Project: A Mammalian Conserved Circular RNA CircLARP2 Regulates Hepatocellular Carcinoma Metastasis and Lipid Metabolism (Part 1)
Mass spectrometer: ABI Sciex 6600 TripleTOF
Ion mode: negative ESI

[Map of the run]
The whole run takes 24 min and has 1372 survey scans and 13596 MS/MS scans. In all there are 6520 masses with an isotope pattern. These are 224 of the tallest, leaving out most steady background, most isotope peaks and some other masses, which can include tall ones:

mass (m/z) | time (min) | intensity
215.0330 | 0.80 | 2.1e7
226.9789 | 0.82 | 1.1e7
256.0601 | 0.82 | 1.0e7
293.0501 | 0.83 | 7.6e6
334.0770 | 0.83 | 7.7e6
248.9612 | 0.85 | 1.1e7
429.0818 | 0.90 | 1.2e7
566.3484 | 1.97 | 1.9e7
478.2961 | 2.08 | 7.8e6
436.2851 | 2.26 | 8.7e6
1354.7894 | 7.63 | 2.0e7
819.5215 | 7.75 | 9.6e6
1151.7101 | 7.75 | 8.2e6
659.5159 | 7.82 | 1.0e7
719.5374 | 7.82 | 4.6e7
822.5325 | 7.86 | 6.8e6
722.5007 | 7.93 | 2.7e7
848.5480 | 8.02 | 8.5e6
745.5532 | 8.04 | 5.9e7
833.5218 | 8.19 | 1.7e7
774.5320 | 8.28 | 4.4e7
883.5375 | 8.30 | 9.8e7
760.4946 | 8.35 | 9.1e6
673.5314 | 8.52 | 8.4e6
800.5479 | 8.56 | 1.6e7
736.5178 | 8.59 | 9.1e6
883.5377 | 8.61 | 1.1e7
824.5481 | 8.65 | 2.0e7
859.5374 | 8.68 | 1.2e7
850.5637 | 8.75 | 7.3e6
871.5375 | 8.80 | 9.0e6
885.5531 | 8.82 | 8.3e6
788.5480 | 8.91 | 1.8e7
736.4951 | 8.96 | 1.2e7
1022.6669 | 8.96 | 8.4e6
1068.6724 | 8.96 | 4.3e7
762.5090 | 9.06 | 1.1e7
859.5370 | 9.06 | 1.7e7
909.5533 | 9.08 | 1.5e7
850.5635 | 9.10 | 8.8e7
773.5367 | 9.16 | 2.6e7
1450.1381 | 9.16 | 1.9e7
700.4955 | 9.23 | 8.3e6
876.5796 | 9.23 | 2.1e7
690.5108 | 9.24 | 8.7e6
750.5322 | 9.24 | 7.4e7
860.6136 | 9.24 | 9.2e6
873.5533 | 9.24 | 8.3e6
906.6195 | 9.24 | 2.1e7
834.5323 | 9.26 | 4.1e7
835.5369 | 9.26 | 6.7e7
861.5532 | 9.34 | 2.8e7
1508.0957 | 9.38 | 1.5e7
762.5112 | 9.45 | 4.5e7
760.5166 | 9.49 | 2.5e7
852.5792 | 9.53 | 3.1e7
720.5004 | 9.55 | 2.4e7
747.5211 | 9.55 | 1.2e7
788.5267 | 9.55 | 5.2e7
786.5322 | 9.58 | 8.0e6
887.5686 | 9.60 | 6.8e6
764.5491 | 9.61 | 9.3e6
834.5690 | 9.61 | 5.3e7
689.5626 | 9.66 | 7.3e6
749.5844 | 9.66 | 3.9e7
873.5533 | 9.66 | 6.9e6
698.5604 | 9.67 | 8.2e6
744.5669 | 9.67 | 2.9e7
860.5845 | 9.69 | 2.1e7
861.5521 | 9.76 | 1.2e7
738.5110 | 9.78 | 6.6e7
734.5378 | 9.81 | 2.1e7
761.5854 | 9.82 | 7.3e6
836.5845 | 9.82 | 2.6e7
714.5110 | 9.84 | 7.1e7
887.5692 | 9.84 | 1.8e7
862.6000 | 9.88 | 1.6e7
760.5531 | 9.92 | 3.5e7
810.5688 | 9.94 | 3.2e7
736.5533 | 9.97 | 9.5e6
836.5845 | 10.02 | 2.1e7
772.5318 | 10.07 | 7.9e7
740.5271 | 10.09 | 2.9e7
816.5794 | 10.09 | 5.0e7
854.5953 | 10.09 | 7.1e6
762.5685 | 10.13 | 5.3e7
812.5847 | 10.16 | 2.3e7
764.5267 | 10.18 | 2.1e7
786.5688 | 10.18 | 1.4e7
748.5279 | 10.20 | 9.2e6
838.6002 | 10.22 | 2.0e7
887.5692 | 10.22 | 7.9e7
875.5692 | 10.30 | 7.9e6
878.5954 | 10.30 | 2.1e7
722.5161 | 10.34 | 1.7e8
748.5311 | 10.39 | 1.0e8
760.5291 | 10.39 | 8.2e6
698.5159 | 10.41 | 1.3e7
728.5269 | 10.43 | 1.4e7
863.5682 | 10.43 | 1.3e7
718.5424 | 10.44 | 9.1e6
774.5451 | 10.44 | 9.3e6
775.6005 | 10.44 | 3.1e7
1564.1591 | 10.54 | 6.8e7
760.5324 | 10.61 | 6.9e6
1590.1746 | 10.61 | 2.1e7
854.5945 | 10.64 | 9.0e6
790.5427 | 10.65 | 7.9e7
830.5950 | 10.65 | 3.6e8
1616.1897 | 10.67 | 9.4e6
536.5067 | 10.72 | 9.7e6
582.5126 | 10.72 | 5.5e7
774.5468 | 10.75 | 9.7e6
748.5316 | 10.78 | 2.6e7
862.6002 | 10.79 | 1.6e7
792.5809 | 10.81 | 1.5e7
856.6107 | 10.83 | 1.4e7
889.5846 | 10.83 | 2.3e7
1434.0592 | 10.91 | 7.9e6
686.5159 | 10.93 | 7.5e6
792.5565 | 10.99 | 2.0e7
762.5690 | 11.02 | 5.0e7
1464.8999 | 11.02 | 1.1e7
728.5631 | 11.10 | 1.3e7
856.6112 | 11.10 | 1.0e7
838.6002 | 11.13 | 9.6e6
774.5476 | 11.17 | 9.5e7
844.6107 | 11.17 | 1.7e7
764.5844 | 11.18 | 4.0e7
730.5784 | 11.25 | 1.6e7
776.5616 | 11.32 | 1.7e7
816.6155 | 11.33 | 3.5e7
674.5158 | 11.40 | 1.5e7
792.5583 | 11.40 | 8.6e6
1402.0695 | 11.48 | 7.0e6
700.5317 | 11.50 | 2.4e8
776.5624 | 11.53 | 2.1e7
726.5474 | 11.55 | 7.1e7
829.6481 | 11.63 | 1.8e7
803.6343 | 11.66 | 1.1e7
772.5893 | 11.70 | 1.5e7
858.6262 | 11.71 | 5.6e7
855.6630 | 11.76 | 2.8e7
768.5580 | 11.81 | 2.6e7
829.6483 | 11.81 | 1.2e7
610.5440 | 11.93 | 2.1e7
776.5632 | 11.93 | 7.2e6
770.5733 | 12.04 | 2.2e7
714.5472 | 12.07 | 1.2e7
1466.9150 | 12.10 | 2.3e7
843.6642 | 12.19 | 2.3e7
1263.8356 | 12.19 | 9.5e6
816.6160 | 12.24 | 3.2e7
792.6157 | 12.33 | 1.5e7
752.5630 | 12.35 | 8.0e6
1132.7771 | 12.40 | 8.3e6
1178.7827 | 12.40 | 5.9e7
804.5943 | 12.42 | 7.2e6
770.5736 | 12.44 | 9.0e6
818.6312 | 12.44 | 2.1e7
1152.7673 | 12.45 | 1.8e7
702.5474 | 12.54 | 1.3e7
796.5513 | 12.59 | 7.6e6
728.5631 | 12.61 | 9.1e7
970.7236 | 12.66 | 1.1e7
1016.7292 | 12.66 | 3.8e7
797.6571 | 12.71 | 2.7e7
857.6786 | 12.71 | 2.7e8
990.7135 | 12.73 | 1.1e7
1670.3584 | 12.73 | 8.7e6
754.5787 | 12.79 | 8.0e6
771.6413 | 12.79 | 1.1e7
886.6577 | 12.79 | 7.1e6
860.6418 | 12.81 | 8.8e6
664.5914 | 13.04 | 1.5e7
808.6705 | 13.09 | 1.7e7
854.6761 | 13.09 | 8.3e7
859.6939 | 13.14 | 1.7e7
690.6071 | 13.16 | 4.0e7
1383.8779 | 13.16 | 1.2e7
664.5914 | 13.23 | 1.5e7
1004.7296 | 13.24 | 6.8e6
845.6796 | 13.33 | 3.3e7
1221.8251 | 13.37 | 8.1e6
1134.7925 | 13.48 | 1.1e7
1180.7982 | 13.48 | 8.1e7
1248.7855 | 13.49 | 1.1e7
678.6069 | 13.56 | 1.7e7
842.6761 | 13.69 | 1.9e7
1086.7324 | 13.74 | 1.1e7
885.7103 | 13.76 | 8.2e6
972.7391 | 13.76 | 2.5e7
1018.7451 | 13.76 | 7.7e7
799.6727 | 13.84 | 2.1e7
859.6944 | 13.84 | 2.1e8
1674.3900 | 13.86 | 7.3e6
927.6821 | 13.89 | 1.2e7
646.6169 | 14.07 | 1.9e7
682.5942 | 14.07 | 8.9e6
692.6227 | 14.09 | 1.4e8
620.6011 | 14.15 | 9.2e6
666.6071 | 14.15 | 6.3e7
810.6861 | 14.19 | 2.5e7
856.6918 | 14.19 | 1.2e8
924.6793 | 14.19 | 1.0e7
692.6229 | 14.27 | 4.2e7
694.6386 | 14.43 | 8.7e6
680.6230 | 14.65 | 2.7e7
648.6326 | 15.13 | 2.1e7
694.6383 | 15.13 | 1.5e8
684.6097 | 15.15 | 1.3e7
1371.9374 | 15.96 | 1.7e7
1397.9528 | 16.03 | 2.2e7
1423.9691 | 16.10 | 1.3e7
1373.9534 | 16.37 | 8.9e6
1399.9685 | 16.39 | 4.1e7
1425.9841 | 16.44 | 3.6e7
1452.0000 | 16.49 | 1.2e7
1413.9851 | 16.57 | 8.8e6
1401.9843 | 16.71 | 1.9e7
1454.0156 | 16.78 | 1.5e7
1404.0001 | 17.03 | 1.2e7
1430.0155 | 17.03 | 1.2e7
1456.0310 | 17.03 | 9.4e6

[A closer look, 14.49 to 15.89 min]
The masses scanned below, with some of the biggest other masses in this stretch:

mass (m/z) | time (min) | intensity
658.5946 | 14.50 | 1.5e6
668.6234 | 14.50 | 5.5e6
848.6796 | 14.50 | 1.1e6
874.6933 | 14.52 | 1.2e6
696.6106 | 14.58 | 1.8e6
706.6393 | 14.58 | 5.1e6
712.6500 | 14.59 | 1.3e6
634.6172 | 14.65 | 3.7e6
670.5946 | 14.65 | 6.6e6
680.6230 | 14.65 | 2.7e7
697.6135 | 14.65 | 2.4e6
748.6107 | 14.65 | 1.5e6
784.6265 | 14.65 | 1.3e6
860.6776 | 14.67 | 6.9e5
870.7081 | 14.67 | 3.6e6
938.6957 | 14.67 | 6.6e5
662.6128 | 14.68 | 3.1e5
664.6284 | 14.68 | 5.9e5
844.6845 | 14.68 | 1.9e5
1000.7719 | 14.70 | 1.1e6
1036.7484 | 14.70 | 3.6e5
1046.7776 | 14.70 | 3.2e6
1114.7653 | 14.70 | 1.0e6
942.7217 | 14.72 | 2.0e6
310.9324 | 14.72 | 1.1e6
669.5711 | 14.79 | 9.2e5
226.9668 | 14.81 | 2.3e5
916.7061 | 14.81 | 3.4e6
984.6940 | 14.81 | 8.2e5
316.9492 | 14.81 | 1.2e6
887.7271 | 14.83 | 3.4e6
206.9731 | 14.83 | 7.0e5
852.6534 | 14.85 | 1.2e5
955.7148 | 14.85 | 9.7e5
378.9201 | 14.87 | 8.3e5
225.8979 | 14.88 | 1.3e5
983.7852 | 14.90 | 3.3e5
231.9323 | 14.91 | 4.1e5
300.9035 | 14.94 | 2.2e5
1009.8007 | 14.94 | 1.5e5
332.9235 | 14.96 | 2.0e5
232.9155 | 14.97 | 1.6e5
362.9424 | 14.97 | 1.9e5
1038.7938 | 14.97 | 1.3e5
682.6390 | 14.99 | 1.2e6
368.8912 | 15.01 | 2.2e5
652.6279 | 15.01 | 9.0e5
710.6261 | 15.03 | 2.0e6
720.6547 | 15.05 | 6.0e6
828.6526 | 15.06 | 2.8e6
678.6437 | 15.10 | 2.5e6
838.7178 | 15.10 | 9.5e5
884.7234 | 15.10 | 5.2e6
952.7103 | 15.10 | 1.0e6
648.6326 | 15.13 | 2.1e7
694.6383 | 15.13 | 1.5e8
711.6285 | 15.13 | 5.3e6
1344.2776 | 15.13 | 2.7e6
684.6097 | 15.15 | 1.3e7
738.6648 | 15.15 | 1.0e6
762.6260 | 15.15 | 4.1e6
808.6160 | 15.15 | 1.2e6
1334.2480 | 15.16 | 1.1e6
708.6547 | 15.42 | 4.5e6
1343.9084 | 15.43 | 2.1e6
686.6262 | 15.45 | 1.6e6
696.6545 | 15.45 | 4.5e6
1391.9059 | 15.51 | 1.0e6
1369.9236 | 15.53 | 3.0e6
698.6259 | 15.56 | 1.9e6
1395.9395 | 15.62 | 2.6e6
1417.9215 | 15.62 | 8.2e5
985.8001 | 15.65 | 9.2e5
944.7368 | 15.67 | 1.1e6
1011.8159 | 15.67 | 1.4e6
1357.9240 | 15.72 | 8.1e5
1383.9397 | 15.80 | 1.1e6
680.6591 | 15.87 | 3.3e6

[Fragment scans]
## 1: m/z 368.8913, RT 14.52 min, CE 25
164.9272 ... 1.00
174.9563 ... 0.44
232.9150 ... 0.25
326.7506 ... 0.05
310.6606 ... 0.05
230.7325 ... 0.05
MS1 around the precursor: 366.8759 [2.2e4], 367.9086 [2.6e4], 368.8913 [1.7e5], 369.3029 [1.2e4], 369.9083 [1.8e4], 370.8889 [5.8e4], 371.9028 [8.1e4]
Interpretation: Reads as inorganic or metal-containing ion.

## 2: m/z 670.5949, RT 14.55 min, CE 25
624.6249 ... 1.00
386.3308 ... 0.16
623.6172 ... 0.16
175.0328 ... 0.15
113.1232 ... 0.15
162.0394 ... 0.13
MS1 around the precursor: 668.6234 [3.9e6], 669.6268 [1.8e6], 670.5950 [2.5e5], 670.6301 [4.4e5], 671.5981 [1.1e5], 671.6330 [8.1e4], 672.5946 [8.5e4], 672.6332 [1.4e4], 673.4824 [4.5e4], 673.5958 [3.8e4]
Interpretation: Best ion formula, uncertain: C41H81ClNO3-. Another ion of the same compound would help confirm this. Some main peaks are unassigned, so the spectrum may be mixed. The spectrum may be mixed.

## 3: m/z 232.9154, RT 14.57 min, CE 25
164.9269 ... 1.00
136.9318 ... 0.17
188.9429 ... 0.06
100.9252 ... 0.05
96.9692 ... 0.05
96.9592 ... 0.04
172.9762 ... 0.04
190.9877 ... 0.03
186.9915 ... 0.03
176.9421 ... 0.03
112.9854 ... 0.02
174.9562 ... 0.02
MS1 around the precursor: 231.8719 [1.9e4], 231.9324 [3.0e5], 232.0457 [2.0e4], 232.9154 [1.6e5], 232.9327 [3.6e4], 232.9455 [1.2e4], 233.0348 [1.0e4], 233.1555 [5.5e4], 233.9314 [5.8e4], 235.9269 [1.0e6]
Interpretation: Reads as inorganic or metal-containing ion.

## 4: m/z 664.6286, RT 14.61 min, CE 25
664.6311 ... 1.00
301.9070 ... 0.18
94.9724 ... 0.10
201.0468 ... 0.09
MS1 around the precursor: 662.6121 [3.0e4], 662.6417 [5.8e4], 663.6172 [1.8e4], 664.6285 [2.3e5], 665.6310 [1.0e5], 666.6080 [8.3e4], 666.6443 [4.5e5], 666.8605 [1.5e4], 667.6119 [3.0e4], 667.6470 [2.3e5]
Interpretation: Best ion formula, uncertain: C42H82NO4-. A better scan would help confirm this.

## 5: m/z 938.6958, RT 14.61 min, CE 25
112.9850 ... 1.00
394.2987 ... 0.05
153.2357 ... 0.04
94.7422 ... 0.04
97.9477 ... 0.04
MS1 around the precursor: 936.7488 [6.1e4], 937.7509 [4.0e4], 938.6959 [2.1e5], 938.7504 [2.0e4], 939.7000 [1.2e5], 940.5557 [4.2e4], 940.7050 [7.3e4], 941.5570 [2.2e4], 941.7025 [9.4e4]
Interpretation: Likely the lipid HexCer 43:1;O2 (C49H95NO8, [M+CF3COO]-). Another ion of the same compound would help confirm this.
Peak assignments:
- 112.9850: C2F3O2-

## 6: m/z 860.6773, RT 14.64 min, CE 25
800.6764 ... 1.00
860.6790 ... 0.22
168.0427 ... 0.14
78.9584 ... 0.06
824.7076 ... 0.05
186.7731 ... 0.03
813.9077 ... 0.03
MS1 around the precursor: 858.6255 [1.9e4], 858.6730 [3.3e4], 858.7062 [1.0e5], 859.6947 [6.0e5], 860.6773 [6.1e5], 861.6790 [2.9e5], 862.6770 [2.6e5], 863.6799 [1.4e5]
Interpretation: Appears at about the same time as scan 5, and together they fit one molecule, C49H95NO8, as [M+CF3COO]- there and [M+Cl]- here. That would make the ion C49H95ClNO8-.

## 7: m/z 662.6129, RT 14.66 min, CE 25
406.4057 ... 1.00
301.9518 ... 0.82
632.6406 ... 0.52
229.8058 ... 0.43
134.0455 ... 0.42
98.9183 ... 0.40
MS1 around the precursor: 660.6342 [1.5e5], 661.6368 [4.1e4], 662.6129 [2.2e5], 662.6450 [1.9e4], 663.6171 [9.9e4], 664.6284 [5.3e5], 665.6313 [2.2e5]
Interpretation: Reads as inorganic or metal-containing ion.

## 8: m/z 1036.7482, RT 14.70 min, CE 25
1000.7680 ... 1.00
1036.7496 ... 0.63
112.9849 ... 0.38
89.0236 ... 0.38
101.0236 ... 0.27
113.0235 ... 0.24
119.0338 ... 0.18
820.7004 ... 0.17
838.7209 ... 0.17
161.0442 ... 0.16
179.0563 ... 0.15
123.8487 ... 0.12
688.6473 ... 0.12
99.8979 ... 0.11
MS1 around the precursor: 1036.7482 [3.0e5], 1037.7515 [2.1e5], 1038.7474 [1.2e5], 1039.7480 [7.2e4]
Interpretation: Likely the lipid Hex2Cer 44:1;O2 (C56H107NO13, [M+Cl]-).

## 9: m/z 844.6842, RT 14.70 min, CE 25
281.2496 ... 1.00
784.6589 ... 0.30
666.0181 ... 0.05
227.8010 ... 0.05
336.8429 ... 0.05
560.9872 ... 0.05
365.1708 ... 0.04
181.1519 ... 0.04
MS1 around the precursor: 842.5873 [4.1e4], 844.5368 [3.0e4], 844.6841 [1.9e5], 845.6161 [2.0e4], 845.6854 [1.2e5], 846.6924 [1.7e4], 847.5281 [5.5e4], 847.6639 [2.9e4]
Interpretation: Best ion formula, uncertain: C48H95NO8P-.
Peak assignments:
- 281.2496: C18H33O2-

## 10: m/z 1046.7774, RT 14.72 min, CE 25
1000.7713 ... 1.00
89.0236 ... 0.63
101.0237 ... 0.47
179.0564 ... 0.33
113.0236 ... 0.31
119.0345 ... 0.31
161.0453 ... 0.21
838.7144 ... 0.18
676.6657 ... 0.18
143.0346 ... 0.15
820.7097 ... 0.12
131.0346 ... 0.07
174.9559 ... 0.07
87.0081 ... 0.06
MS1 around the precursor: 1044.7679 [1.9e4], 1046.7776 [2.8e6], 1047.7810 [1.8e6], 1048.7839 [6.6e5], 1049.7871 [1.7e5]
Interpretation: Elutes with scan 8, and together they fit one molecule, C56H107NO13, as [M+Cl]- there and [M+HCOO]- here. So this ion is probably C57H108NO15-.
Peak assignments:
- 1000.7713: C56H106NO13- (loss of CH2O2)
- 838.7144: C50H96NO8-
- 179.0564: C6H11O6-
- 161.0453: C6H9O5-
- 143.0346: C6H7O4-
- 131.0346: C5H7O4-
- 119.0345: C4H7O4-
- 87.0081: C3H3O3-

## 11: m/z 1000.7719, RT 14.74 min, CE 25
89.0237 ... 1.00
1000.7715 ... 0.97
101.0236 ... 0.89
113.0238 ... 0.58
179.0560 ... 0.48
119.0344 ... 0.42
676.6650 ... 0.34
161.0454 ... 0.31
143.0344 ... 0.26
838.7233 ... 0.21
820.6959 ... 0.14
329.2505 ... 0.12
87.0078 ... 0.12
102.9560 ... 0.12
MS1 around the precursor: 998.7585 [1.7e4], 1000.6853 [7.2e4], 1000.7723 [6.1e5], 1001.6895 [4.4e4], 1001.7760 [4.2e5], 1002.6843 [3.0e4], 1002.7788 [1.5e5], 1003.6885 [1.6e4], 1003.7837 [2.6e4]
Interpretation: Comes out with scan 8, and the two masses fit one molecule, C56H107NO13, as [M+Cl]- there and [M-H]- here. That would make the ion C56H106NO13-.

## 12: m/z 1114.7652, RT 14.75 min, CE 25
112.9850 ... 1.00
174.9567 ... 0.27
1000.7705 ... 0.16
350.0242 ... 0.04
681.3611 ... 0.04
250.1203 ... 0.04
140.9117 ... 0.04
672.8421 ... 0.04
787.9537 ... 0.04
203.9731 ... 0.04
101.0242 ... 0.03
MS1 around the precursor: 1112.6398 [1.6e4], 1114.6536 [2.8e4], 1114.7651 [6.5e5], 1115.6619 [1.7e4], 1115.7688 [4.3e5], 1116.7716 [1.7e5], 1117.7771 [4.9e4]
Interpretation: Comes out with scan 8, and together they fit one molecule, C56H107NO13, as [M+Cl]- there and [M+CF3COO]- here. So this ion is probably C58H107F3NO15-.

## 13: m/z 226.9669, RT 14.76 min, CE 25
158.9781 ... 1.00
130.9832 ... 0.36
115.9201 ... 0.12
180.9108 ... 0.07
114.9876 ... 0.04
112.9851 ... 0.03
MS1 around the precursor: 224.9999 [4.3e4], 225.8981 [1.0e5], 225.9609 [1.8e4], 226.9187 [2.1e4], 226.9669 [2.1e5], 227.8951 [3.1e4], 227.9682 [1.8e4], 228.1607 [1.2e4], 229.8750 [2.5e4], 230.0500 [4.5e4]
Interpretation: Reads as inorganic or metal-containing ion.

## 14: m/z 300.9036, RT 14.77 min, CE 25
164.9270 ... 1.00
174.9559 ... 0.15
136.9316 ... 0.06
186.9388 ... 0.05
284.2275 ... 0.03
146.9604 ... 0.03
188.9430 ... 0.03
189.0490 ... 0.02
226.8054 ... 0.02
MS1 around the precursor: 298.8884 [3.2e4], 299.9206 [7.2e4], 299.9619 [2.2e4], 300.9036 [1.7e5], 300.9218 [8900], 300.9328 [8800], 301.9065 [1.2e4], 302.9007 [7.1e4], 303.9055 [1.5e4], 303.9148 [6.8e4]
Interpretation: Reads as inorganic or metal-containing ion.

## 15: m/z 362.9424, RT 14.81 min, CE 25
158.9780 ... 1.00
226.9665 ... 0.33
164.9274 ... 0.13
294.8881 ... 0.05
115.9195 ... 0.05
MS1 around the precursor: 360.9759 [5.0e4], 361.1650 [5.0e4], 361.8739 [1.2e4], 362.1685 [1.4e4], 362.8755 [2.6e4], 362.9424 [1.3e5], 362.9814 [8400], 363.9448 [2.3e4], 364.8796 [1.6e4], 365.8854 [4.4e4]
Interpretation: Reads as inorganic or metal-containing ion.

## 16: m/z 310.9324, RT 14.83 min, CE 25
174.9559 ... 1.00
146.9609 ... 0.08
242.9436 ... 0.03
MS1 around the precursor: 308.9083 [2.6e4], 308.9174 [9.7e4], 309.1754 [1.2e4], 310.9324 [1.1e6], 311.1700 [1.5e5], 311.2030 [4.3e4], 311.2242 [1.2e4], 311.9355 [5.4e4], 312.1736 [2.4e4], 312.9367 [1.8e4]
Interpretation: Reads as inorganic or metal-containing ion.

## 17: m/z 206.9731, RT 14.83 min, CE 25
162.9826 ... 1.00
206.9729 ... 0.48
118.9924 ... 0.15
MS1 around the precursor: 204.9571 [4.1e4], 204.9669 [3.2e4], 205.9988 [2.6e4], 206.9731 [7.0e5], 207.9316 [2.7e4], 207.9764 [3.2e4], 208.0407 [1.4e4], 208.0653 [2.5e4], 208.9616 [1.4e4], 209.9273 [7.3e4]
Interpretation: Reads as inorganic or metal-containing ion.

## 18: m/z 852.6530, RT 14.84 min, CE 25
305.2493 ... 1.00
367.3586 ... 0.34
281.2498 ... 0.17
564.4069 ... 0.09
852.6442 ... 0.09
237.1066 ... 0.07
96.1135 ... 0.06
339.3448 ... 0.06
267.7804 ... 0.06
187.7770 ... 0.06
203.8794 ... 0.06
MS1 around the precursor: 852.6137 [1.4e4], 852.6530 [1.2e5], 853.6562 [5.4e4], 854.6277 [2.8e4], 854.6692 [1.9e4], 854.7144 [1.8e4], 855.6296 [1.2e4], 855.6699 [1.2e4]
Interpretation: A weak lead: PE 44:3, C49H92NO8P, [M-H]-.
Peak assignments:
- 852.6442: C49H91NO8P- (precursor)
- 564.4069: C29H59NO7P-
- 367.3586: C24H47O2-
- 305.2493: C20H33O2-
- 281.2498: C18H33O2-

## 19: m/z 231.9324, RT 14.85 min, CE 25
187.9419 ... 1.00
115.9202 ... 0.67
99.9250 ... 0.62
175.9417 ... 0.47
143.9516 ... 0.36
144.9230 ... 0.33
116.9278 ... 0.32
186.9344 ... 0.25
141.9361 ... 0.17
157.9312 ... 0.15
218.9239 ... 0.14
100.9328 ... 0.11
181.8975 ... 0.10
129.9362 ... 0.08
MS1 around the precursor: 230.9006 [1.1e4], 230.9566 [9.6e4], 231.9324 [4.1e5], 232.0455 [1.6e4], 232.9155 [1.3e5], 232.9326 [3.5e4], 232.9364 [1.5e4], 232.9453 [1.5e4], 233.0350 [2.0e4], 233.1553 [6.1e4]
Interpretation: Reads as inorganic or metal-containing ion.

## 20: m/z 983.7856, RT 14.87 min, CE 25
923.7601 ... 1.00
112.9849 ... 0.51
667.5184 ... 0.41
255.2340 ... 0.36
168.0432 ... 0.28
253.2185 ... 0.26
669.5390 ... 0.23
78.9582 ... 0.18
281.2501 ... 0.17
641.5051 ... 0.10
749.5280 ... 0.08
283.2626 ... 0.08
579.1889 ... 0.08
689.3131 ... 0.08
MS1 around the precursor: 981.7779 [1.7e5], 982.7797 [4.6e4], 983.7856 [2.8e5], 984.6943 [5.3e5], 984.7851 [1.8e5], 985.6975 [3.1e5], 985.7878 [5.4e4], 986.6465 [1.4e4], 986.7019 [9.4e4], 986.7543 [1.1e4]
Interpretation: Best ion formula, uncertain: C56H108N2O9P-.
Peak assignments:
- 923.7601: C54H104N2O7P- (loss of C2H4O2)
- 641.5051: C36H70N2O5P-
- 281.2501: C18H33O2-
- 255.2340: C16H31O2-
- 253.2185: C16H29O2-
- 168.0432: C4H11NO4P-
Chance of each structure for C55H107N2O7P [M+HCOO]-:
- CCCCCCCCC=CCCCCCC(=O)NC(COP(=O)([O-])OCC[N+](C)(C)C)C(C=CCCCCCCCCCCCCC)OC(=O)CCCCCCCCCCCCCCC, p=10%
- CCCCCCC=CCCCCCCCCCC(=O)NC(COP(=O)([O-])OCC[N+](C)(C)C)C(C=CCCCCCCCCCCC)OC(=O)CCCCCCCCCCCCCCC, p=9%
- CCCCCCCCCC=CCCCCCC(=O)NC(COP(=O)([O-])OCC[N+](C)(C)C)C(C=CCCCCCCCCCCCC)OC(=O)CCCCCCCCCCCCCCC, p=6%
- none of these, p=75%

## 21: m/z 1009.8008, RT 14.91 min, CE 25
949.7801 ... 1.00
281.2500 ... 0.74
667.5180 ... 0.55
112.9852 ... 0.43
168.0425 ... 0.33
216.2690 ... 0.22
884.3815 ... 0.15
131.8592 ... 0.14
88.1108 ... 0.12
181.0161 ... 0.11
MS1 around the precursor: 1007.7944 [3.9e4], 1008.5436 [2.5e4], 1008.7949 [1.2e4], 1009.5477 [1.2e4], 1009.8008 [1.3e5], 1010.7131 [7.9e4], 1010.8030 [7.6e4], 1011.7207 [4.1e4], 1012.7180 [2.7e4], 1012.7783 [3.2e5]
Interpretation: Mass differences fit C2H4O2 to 949.7801.

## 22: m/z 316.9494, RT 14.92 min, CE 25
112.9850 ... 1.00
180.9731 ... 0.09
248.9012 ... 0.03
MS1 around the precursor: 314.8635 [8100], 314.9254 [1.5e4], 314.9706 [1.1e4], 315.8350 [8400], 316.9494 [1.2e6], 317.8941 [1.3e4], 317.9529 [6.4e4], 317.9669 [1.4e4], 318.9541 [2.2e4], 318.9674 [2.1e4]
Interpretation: Reads as inorganic or metal-containing ion.

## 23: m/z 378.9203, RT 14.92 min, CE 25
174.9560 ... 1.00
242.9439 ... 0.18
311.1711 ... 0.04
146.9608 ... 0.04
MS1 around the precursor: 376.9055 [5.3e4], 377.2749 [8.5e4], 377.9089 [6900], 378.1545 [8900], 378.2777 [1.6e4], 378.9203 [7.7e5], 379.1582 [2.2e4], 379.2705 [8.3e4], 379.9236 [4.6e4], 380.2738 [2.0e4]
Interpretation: Reads as inorganic or metal-containing ion.

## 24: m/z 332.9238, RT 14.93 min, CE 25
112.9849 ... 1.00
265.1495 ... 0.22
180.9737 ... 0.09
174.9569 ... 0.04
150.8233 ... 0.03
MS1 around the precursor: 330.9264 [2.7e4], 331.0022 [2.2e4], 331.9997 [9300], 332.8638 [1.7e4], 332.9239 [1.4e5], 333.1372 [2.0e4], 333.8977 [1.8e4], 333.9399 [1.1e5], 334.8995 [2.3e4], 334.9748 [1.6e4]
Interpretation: Reads as inorganic or metal-containing ion. A better scan would help confirm this.

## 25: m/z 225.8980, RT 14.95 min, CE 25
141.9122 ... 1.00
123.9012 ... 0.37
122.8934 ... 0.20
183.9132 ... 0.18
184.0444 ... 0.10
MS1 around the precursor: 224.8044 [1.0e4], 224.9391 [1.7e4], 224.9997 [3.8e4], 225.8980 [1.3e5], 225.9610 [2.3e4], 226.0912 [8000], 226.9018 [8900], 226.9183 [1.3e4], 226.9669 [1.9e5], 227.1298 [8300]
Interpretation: Reads as inorganic or metal-containing ion.

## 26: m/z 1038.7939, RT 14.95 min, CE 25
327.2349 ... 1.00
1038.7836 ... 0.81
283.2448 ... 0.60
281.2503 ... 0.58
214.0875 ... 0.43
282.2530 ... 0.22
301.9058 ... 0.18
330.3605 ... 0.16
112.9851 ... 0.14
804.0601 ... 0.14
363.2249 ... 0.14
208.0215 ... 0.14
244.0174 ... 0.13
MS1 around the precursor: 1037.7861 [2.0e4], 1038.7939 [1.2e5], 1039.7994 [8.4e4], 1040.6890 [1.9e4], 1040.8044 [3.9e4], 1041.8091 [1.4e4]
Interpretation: [M-H]- of C63H110NO8P; a weak lead is CCC=CCC=CCC=CCC=CCC=CCC=CCCC(=O)OC(COC=CCCCCCCCCC=CCCCCCCCC)COP(=O)(O)OCCNC(=O)CCCCCCCCCCCCCCC or something close to it. Likely class: Glycerophospholipids.
Peak assignments:
- 1038.7836: C63H109NO8P- (precursor)
- 327.2349: C22H31O2-
- 283.2448: C21H31-
- 281.2503: C18H33O2-
- 244.0174: C12H7NO3P-
- 214.0875: C13H12NO2-

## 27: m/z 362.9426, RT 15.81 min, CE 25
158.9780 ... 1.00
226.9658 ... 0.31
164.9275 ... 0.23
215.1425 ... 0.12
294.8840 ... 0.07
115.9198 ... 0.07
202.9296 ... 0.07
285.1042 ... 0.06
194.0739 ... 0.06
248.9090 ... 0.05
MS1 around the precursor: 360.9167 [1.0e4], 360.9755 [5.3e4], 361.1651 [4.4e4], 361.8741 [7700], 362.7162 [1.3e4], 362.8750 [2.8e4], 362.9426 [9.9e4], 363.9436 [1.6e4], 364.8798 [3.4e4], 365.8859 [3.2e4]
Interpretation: Reads as inorganic or metal-containing ion.

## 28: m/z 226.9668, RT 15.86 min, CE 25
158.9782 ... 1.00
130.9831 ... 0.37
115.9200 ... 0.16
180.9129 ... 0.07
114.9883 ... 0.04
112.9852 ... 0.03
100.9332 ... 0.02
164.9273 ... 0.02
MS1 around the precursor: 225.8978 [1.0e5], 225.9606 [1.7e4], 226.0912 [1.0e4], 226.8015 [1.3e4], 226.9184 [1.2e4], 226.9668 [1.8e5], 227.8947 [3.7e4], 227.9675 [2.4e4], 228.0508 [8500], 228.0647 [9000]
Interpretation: Reads as inorganic or metal-containing ion.

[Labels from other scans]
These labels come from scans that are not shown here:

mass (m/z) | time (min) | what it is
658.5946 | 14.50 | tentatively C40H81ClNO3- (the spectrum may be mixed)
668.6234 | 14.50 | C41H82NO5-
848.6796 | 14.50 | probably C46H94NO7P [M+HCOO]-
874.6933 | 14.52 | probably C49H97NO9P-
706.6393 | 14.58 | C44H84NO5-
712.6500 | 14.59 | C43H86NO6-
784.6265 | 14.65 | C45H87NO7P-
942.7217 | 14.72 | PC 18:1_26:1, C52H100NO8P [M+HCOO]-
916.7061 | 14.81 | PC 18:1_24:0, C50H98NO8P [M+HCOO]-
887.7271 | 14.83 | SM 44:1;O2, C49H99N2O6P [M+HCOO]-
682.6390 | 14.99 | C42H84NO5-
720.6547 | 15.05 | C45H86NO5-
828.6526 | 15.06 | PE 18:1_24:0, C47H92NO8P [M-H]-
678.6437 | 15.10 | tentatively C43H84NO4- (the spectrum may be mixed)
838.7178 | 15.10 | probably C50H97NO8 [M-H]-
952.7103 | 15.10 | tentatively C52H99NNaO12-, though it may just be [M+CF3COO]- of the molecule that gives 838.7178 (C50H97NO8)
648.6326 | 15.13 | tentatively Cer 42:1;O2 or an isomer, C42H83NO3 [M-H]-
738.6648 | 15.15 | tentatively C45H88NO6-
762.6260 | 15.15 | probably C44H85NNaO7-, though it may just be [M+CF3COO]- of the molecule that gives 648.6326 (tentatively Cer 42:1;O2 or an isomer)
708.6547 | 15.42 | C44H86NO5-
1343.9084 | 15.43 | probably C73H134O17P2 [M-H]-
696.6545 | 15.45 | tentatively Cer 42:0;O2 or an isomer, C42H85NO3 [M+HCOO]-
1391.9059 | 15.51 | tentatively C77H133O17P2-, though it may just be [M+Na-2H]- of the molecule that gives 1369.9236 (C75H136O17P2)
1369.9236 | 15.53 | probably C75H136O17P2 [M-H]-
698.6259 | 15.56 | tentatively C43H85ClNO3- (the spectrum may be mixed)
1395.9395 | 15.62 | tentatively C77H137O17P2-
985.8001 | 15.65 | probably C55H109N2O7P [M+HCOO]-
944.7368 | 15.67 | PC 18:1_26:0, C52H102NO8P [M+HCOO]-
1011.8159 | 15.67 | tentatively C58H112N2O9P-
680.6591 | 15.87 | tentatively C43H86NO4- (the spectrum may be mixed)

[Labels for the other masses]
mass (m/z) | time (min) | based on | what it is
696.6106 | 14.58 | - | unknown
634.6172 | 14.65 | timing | probably [M-H]- of the molecule that gives 670.5946 (tentatively C41H81NO3)
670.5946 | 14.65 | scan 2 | tentatively C41H81ClNO3- (the spectrum may be mixed), which with 634.6172, 680.6230, 697.6135 and 748.6107 fits [M+Cl]- of C41H81NO3
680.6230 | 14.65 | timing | probably [M+HCOO]- of the molecule that gives 670.5946 (tentatively C41H81NO3)
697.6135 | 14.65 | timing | probably [M+NO3]- of the molecule that gives 670.5946 (tentatively C41H81NO3)
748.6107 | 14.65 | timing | probably [M+CF3COO]- of the molecule that gives 670.5946 (tentatively C41H81NO3)
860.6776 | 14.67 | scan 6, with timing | probably [M+Cl]- of the molecule that gives 938.6957 (likely HexCer 43:1;O2)
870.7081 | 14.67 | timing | probably [M+HCOO]- of the molecule that gives 938.6957 (likely HexCer 43:1;O2)
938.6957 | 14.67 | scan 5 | likely HexCer 43:1;O2, C49H95NO8 [M+CF3COO]-
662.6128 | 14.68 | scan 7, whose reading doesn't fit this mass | unknown
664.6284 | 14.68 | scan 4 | tentatively C42H82NO4-
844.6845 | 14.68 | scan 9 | tentatively C48H95NO8P-
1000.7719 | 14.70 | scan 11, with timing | probably [M-H]- of the molecule that gives 1036.7484 (likely Hex2Cer 44:1;O2)
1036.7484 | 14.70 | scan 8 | likely Hex2Cer 44:1;O2, C56H107NO13 [M+Cl]-
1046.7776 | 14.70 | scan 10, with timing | probably [M+HCOO]- of the molecule that gives 1036.7484 (likely Hex2Cer 44:1;O2)
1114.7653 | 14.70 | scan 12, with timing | probably [M+CF3COO]- of the molecule that gives 1036.7484 (likely Hex2Cer 44:1;O2)
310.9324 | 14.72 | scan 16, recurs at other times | probably an inorganic or metal-containing ion (perhaps background, or a peak's tail)
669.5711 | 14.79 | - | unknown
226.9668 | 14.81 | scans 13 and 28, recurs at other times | probably an inorganic or metal-containing ion (perhaps background, or a peak's tail)
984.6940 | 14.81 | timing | probably [M+HCOO+HCOONa]- of the molecule that gives 916.7061 (PC 18:1_24:0)
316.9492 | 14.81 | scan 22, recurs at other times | probably an inorganic or metal-containing ion (perhaps background, or a peak's tail)
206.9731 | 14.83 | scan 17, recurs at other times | probably an inorganic or metal-containing ion (perhaps background, or a peak's tail)
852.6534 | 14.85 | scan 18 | tentatively PE 44:3, C49H92NO8P [M-H]-
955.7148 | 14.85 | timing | probably [M+HCOO+HCOONa]- of the molecule that gives 887.7271 (SM 44:1;O2)
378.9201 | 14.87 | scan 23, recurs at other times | probably an inorganic or metal-containing ion (perhaps background, or a peak's tail)
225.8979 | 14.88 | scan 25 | probably an inorganic or metal-containing ion
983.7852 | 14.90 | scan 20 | tentatively C56H108N2O9P-
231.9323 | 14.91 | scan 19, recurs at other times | probably an inorganic or metal-containing ion (perhaps background, or a peak's tail)
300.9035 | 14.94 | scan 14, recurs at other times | probably an inorganic or metal-containing ion (perhaps background, or a peak's tail)
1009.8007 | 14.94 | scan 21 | unknown
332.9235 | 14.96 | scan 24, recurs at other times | probably an inorganic or metal-containing ion (perhaps background, or a peak's tail)
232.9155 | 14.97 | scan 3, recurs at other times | probably an inorganic or metal-containing ion (perhaps background, or a peak's tail)
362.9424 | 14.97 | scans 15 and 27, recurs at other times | probably an inorganic or metal-containing ion (perhaps background, or a peak's tail)
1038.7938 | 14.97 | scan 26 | tentatively CCC=CCC=CCC=CCC=CCC=CCC=CCCC(=O)OC(COC=CCCCCCCCCC=CCCCCCCCC)COP(=O)(O)OCCNC(=O)CCCCCCCCCCCCCCC or an isomer, C63H110NO8P [M-H]-
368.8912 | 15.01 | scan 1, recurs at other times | probably an inorganic or metal-containing ion (perhaps background, or a peak's tail)
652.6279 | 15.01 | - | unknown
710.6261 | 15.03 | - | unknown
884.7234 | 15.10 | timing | probably [M+HCOO]- of the molecule that gives 838.7178 (C50H97NO8)
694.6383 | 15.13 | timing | probably [M+HCOO]- of the molecule that gives 648.6326 (tentatively Cer 42:1;O2 or an isomer)
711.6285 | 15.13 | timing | probably [M+NO3]- of the molecule that gives 648.6326 (tentatively Cer 42:1;O2 or an isomer)
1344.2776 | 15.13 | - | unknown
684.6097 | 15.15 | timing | probably [M+Cl]- of the molecule that gives 648.6326 (tentatively Cer 42:1;O2 or an isomer)
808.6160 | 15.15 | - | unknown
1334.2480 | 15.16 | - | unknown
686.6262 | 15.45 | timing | probably [M+Cl]- of the molecule that gives 696.6545 (tentatively Cer 42:0;O2 or an isomer)
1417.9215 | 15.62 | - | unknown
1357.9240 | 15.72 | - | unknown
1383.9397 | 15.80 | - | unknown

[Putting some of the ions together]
- At 14.65 min, 5 masses probably come from one molecule, C41H81NO3: 670.5946 [M+Cl]-, 634.6172 [M-H]-, 680.6230 [M+HCOO]-, 697.6135 [M+NO3]- and 748.6107 [M+CF3COO]-.
- At 14.67 min, 3 masses probably come from one molecule, likely HexCer 43:1;O2 (C49H95NO8): 938.6957 [M+CF3COO]-, 870.7081 [M+HCOO]- and 860.6776 [M+Cl]-.
- At 14.70 min, 4 masses probably come from one molecule, likely Hex2Cer 44:1;O2 (C56H107NO13): 1036.7484 [M+Cl]-, 1000.7719 [M-H]-, 1046.7776 [M+HCOO]- and 1114.7653 [M+CF3COO]-.
- At 14.81 min, 2 masses probably come from one molecule, PC 18:1_24:0 (C50H98NO8P): 916.7061 [M+HCOO]- and 984.6940 [M+HCOO+HCOONa]-.
- At 14.83 min, 2 masses probably come from one molecule, SM 44:1;O2 (C49H99N2O6P): 887.7271 [M+HCOO]- and 955.7148 [M+HCOO+HCOONa]-.
- At 15.10 min, 2 masses probably come from one molecule, C50H97NO8: 838.7178 [M-H]- and 884.7234 [M+HCOO]-.
- At 15.13 min, 4 masses probably come from one molecule, tentatively Cer 42:1;O2 or an isomer (C42H83NO3): 648.6326 [M-H]-, 694.6383 [M+HCOO]-, 684.6097 [M+Cl]- and 711.6285 [M+NO3]-.
- At 15.45 min, 2 masses probably come from one molecule, tentatively Cer 42:0;O2 or an isomer (C42H85NO3): 696.6545 [M+HCOO]- and 686.6262 [M+Cl]-.